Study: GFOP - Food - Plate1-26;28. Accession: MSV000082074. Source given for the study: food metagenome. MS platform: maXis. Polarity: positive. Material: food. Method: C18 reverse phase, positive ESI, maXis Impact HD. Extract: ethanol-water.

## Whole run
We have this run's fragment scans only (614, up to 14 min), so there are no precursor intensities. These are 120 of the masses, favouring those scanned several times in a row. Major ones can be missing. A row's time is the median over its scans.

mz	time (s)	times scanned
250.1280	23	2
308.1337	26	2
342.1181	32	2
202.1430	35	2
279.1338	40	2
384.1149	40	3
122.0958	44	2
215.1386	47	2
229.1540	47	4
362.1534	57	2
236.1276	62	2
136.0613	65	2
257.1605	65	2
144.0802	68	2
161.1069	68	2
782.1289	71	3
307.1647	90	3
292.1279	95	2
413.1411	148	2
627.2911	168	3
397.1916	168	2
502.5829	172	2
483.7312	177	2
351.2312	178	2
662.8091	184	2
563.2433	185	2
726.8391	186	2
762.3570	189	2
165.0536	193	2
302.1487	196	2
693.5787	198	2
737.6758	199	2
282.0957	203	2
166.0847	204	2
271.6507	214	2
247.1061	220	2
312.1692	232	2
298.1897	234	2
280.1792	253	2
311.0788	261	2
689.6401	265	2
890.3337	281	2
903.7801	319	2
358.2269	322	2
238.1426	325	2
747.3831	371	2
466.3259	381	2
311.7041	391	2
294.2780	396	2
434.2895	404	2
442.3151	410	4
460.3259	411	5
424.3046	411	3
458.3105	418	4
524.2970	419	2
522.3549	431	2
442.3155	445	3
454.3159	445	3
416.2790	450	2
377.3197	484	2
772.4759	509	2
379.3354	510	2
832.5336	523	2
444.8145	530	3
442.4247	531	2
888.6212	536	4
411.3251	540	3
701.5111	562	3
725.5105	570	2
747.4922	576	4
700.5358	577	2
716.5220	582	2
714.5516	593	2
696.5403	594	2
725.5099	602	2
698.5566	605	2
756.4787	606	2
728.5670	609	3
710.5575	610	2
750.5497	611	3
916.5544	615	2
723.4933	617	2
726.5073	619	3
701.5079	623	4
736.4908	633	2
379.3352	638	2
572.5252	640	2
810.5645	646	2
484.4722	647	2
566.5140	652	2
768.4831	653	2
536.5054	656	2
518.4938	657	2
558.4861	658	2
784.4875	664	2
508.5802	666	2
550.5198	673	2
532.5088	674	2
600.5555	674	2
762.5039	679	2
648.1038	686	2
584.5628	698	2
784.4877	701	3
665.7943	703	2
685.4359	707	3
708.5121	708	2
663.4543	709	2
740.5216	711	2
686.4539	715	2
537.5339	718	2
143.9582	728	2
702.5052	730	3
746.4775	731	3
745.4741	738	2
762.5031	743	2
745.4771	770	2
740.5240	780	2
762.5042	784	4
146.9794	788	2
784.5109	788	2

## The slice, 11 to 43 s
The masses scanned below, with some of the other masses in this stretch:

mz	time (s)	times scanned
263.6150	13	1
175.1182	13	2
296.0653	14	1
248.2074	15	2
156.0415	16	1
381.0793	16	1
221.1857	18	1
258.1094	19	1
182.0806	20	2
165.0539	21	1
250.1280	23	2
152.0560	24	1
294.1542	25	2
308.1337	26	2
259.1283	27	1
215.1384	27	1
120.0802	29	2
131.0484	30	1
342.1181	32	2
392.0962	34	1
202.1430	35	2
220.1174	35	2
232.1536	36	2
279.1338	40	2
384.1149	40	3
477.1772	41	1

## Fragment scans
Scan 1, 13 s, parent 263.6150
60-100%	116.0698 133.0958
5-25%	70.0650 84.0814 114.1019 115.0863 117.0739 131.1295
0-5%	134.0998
Formula: undetermined. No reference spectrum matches.

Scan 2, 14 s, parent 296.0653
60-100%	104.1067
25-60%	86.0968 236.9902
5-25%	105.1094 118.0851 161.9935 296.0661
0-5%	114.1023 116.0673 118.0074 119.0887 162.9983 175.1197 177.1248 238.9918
Glycero-3-phosphocholine, C[N+](C)(C)CCOP(=O)([O-])OCC(O)CO; C8H20NO6P, [M+K]+. No standard was run. (p = 0.93).
Ranked candidates for C8H20NO6P [M+K]+: Glycero-3-phosphocholine, C[N+](C)(C)CCOP(=O)([O-])OCC(O)CO 0.93; none of these 0.07
Fragment ions: 86.0968 C5H12N+; 104.1067 C5H14NO+ choline; 118.0851 C5H12NO2+; 236.9902 C5H11KO6P+ (C3H9N lost); 296.0661 C8H20KNO6P+ (precursor)

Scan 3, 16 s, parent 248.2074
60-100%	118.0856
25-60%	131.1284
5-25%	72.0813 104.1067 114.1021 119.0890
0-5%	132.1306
Small ions: 131.1284 C5H15N4+. Ranked ion formulas (unconfirmed): C10H26N5O2+, score 0.35. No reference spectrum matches.

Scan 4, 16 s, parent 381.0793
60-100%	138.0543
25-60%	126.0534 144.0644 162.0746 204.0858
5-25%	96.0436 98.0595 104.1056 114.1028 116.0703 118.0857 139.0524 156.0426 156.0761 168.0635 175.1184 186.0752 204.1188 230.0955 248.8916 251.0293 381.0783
Tentative composition C15H18NaO10+. A better scan would help confirm this. Some main peaks are unassigned, so the spectrum may be mixed.

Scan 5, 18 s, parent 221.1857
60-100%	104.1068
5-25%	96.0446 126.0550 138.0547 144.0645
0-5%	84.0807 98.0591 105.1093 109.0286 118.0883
Small ions: 104.1068 C5H14NO+. Often a marker: 104.1068 (choline); isomers are possible. Ranked ion formulas (unconfirmed): C10H25N2O3+, score 0.21. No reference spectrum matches.

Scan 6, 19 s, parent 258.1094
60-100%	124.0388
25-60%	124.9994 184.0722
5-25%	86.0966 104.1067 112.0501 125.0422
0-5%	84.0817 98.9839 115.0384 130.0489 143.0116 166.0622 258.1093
Ion formula C8H21NO6P+; adduct and structure open. (p = 1.00).
Fragment ions: 86.0966 C5H12N+; 98.9839 H4O4P+; 104.1067 C5H14NO+; 124.0388 C6H6NO2+; 124.9994 C2H6O4P+; 184.0722 C5H15NO4P+ (C3H6O2 lost); 258.1093 C8H21NO6P+ (precursor)

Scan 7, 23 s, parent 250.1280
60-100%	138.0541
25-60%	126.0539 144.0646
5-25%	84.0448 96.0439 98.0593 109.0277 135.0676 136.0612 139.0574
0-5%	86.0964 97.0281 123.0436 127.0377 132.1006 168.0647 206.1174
[M+H]+ of C10H19NO6; best candidate, uncertain: CCOC1OC(CO)C(O)C(O)C1NC(C)=O. (p = 0.64).
Ranked candidates for C10H19NO6 [M+H]+: CCOC1OC(CO)C(O)C(O)C1NC(C)=O 0.64; none of these 0.36
Fragment ions: 84.0448 C4H6NO+; 96.0439 C5H6NO+; 97.0281 C5H5O2+; 98.0593 C5H8NO+; 109.0277 C6H5O2+; 126.0539 C6H8NO2+; 136.0612 C4H10NO4+; 138.0541 C7H8NO2+; 144.0646 C6H10NO3+

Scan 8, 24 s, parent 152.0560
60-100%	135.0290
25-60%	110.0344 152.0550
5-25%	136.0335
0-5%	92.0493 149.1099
Ion formula C5H6N5O+; adduct and structure open. (p = 1.00).
Fragment ions: 110.0344 C4H4N3O+ (CH2N2 lost); 135.0290 C5H3N4O+ (NH3 lost); 152.0550 C5H6N5O+ (precursor)

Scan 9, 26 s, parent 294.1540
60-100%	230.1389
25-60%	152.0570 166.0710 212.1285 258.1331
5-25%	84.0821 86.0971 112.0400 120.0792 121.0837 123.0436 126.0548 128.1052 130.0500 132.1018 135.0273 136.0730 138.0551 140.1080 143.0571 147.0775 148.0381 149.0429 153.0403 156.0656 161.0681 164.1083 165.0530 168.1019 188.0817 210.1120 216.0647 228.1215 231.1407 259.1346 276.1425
Likely formula C12H23NO7 ([M+H]+, ion C12H24NO7+). (p = 0.95).
Fragment ions: 86.0971 C5H12N+; 112.0400 C5H6NO2+; 120.0792 C8H10N+; 123.0436 C7H7O2+; 126.0548 C6H8NO2+; 128.1052 C7H14NO+; 130.0500 C5H8NO3+; 132.1018 C6H14NO2+; 135.0273 C4H7O5+; 138.0551 C7H8NO2+; 148.0381 C8H6NO2+; 149.0429 C5H9O5+; 156.0656 C7H10NO3+; 165.0530 C9H9O3+; 166.0710 C5H12NO5+; 168.1019 C9H14NO2+; 210.1120 C11H16NO3+; 212.1285 C11H18NO3+; 228.1215 C11H18NO4+; 230.1389 C11H20NO4+ (CH2O2 + H2O lost); 258.1331 C12H20NO5+ (2 H2O lost); 276.1425 C12H22NO6+ (H2O lost)

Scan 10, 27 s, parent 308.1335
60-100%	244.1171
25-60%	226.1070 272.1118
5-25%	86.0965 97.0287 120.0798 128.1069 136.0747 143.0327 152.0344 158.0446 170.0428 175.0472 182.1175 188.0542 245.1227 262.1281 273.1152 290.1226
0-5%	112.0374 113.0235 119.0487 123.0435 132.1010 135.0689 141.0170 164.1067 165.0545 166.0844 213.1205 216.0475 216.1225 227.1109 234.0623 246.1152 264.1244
Ion formula C12H22NO8+; adduct and structure open. (p = 0.99).
Fragment ions: 86.0965 C5H12N+; 97.0287 C5H5O2+; 112.0374 C5H6NO2+; 120.0798 C8H10N+; 128.1069 C7H14NO+; 136.0747 C8H10NO+; 143.0327 C6H7O4+; 152.0344 C7H6NO3+; 158.0446 C6H8NO4+; 166.0844 C9H12NO2+; 182.1175 C10H16NO2+; 188.0542 C7H10NO5+; 216.1225 C10H18NO4+ (C2H4O4 lost); 226.1070 C11H16NO4+; 244.1171 C11H18NO5+ (CH2O2 + H2O lost); 262.1281 C11H20NO6+ (CH2O2 lost); 272.1118 C12H18NO6+ (2 H2O lost); 290.1226 C12H20NO7+ (H2O lost)

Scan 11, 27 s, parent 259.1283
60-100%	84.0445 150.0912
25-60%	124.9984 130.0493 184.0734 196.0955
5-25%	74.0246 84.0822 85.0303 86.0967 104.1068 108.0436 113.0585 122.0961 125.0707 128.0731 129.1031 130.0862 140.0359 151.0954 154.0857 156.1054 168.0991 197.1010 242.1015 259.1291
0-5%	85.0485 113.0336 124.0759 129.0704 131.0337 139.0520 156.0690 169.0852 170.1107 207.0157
Likely formula C11H18N2O5 ([M+H]+, ion C11H19N2O5+). (p = 0.95).
Ranked candidates for C11H18N2O5 [M+H]+: C=C(C)CC(NC(=O)CCC(N)C(=O)O)C(=O)O (in silico) 0.13; CC=CCC(NC(=O)CCC(N)C(=O)O)C(=O)O (in silico) 0.03; none of these 0.84
Fragment ions: 74.0246 C2H4NO2+; 84.0445 C4H6NO+; 86.0967 C5H12N+; 104.1068 C5H14NO+; 108.0436 C6H6NO+; 113.0585 C6H9O2+; 122.0961 C8H12N+; 124.0759 C7H10NO+; 124.9984 C4HN2O3+; 125.0707 C6H9N2O+; 129.0704 C10H9+; 129.1031 C6H13N2O+; 130.0493 C5H8NO3+; 130.0862 C6H12NO2+; 150.0912 C9H12NO+; 154.0857 C8H12NO2+; 169.0852 C9H13O3+ (C2H6N2O2 lost); 196.0955 C10H14NO3+ (CH5NO2 lost); 242.1015 C11H16NO5+ (NH3 lost); 259.1291 C11H19N2O5+ (precursor)

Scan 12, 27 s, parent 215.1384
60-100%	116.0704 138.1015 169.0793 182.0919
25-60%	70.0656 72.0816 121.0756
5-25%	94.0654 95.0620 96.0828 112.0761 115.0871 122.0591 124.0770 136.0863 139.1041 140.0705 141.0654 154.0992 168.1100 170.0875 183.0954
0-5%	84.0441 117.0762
Likely Valylproline, CC(C)C(N)C(=O)N1CCCC1C(=O)O or a close isomer (C10H18N2O3, [M+H]+). A better scan would help confirm this. (p = 0.71).
Fragment ions: 70.0656 C4H8N+; 72.0816 C4H10N+; 84.0441 C4H6NO+; 94.0654 C6H8N+; 112.0761 C6H10NO+; 115.0871 C5H11N2O+; 116.0704 C5H10NO2+ (C5H9NO lost); 121.0756 C7H9N2+; 122.0591 C7H8NO+; 140.0705 C7H10NO2+ (C3H9NO lost); 141.0654 C6H9N2O2+ (C4H10O lost)

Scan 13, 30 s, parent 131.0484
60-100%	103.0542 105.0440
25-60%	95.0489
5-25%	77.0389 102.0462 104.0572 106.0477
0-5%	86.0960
Ion formula C9H7O+; adduct and structure open.

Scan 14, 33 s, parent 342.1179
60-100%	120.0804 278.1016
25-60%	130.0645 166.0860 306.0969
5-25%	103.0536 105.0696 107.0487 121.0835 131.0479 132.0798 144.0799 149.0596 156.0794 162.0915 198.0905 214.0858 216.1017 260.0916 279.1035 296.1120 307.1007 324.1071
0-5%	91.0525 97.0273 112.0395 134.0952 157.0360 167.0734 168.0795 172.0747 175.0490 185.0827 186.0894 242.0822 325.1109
Likely formula C15H19NO8 ([M+H]+, ion C15H20NO8+). (p = 0.97). Likely class: Carboxylic acids and derivatives.
Ranked candidates for C15H19NO8 [M+H]+: O=C(O)C(Cc1ccccc1)NCC(=O)C(O)C(O)C(O)C(=O)O 0.13; O=C(O)C(Cc1ccccc1)NC(=O)C1OC(O)C(O)C(O)C1O (in silico) 0.11; none of these 0.76
Fragment ions: 91.0525 C7H7+; 97.0273 C5H5O2+; 103.0536 C8H7+; 105.0696 C8H9+; 107.0487 C7H7O+; 120.0804 C8H10N+; 130.0645 C9H8N+; 131.0479 C9H7O+; 132.0798 C9H10N+; 134.0952 C9H12N+; 144.0799 C10H10N+; 149.0596 C9H9O2+; 156.0794 C11H10N+; 162.0915 C10H12NO+; 166.0860 C9H12NO2+; 172.0747 C11H10NO+; 198.0905 C13H12NO+; 214.0858 C13H12NO2+; 216.1017 C13H14NO2+; 242.0822 C14H12NO3+; 260.0916 C14H14NO4+; 278.1016 C14H16NO5+ (CH2O2 + H2O lost); 296.1120 C14H18NO6+ (CH2O2 lost); 306.0969 C15H16NO6+ (2 H2O lost); 324.1071 C15H18NO7+ (H2O lost)

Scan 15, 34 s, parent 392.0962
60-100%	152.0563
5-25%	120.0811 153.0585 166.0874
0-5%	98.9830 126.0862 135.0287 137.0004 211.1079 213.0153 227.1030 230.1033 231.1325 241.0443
Likely formula C16H19NO9 ([M+Na]+, ion C16H19NNaO9+). A better scan would help confirm this. (p = 0.79).
Ranked candidates for C16H19NO9 [M+Na]+: O=C(O)CC1(OC2OC(CO)C(O)C(O)C2O)C(=O)Nc2ccccc21 0.12; none of these 0.88
Fragment ions: 120.0811 C8H10N+; 152.0563 C4H10NO5+; 227.1030 C13H16NaO2+

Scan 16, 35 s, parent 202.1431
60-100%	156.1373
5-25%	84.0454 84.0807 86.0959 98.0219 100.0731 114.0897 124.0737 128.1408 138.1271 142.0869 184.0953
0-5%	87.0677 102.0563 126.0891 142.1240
Likely formula C10H19NO3 ([M+H]+, ion C10H20NO3+). (p = 0.94).
Ranked candidates for C10H19NO3 [M+H]+: CC(=O)C(C)NC(CC(C)C)C(=O)O (in silico) 0.08; CCC(C)C(NC(C)C(C)=O)C(=O)O (in silico) 0.07; none of these 0.85
Fragment ions: 84.0454 C4H6NO+; 84.0807 C5H10N+; 86.0959 C5H12N+; 98.0219 C4H4NO2+; 114.0897 C6H12NO+ (C4H8O2 lost); 124.0737 C7H10NO+; 138.1271 C9H16N+ (CH2O2 + H2O lost); 142.0869 C7H12NO2+ (C3H8O lost); 156.1373 C9H18NO+ (CH2O2 lost)

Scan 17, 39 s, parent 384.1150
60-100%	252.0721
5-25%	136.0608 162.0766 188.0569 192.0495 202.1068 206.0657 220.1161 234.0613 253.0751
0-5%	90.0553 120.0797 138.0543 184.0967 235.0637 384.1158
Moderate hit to S-N6-succinyladenosine, O=C(O)CC(Nc1ncnc2c1ncn2C1OC(CO)C(O)C1O)C(=O)O; C14H17N5O8 as [M+H]+. The formula is firmer than the structure.
Fragment ions: 188.0569 C8H6N5O+; 252.0721 C9H10N5O4+; 384.1158 C14H18N5O8+ (precursor)

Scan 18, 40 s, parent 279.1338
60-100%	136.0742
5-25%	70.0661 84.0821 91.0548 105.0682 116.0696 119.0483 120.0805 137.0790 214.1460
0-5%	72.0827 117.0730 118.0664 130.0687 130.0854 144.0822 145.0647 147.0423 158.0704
Formula C14H18N2O4, ion [M+H]+. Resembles tyrosyl-proline (NC(Cc1ccc(O)cc1)C(=O)N1CCCC1C(=O)O) but not peak for peak; possibly an isomer.
Fragment ions: 70.0661 C4H8N+; 91.0548 C7H7+; 116.0696 C5H10NO2+; 119.0483 C8H7O+; 120.0805 C8H10N+; 136.0742 C8H10NO+; 147.0423 C9H7O2+

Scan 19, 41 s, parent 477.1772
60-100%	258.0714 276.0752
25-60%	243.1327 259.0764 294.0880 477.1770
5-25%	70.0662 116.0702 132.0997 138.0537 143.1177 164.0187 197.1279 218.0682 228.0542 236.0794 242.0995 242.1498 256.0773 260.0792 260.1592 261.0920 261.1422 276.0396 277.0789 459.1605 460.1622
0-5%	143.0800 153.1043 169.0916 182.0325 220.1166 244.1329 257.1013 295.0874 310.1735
Small ions: 116.0702 C5H10NO2+, 70.0662 C4H8N+. Formula: undetermined. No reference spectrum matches.

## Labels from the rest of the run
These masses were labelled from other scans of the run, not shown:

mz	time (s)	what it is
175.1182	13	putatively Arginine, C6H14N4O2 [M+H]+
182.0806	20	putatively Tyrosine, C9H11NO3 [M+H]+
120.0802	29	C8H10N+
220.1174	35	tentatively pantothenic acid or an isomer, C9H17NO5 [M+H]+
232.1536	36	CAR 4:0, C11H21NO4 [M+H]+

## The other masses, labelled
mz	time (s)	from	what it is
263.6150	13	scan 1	no label
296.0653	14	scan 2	Glycero-3-phosphocholine, C8H20NO6P [M+K]+
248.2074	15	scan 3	no label
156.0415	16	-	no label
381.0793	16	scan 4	tentatively C15H18NaO10+ (the spectrum may be mixed)
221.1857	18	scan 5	no label
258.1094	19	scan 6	C8H21NO6P+
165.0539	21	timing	probably [M+H-NH3]+ of the molecule that gives 182.0806 (putatively Tyrosine)
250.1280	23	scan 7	tentatively CCOC1OC(CO)C(O)C(O)C1NC(C)=O, C10H19NO6 [M+H]+
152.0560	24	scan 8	C5H6N5O+
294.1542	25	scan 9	probably C12H23NO7 [M+H]+
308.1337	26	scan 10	C12H22NO8+
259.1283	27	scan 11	probably C11H18N2O5 [M+H]+
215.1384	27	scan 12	likely Valylproline or an isomer, C10H18N2O3 [M+H]+
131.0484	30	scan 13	probably C9H7O+
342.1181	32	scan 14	probably C15H19NO8 [M+H]+
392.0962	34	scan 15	probably C16H19NO9 [M+Na]+
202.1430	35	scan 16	probably C10H19NO3 [M+H]+
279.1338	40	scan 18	tentatively tyrosyl-proline or an isomer, C14H18N2O4 [M+H]+
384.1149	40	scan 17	tentatively S-N6-succinyladenosine or an isomer, C14H17N5O8 [M+H]+
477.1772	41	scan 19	no label

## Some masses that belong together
- At 20 s, 2 masses probably come from one molecule, putatively Tyrosine (C9H11NO3): 182.0806 [M+H]+ and 165.0539 [M+H-NH3]+.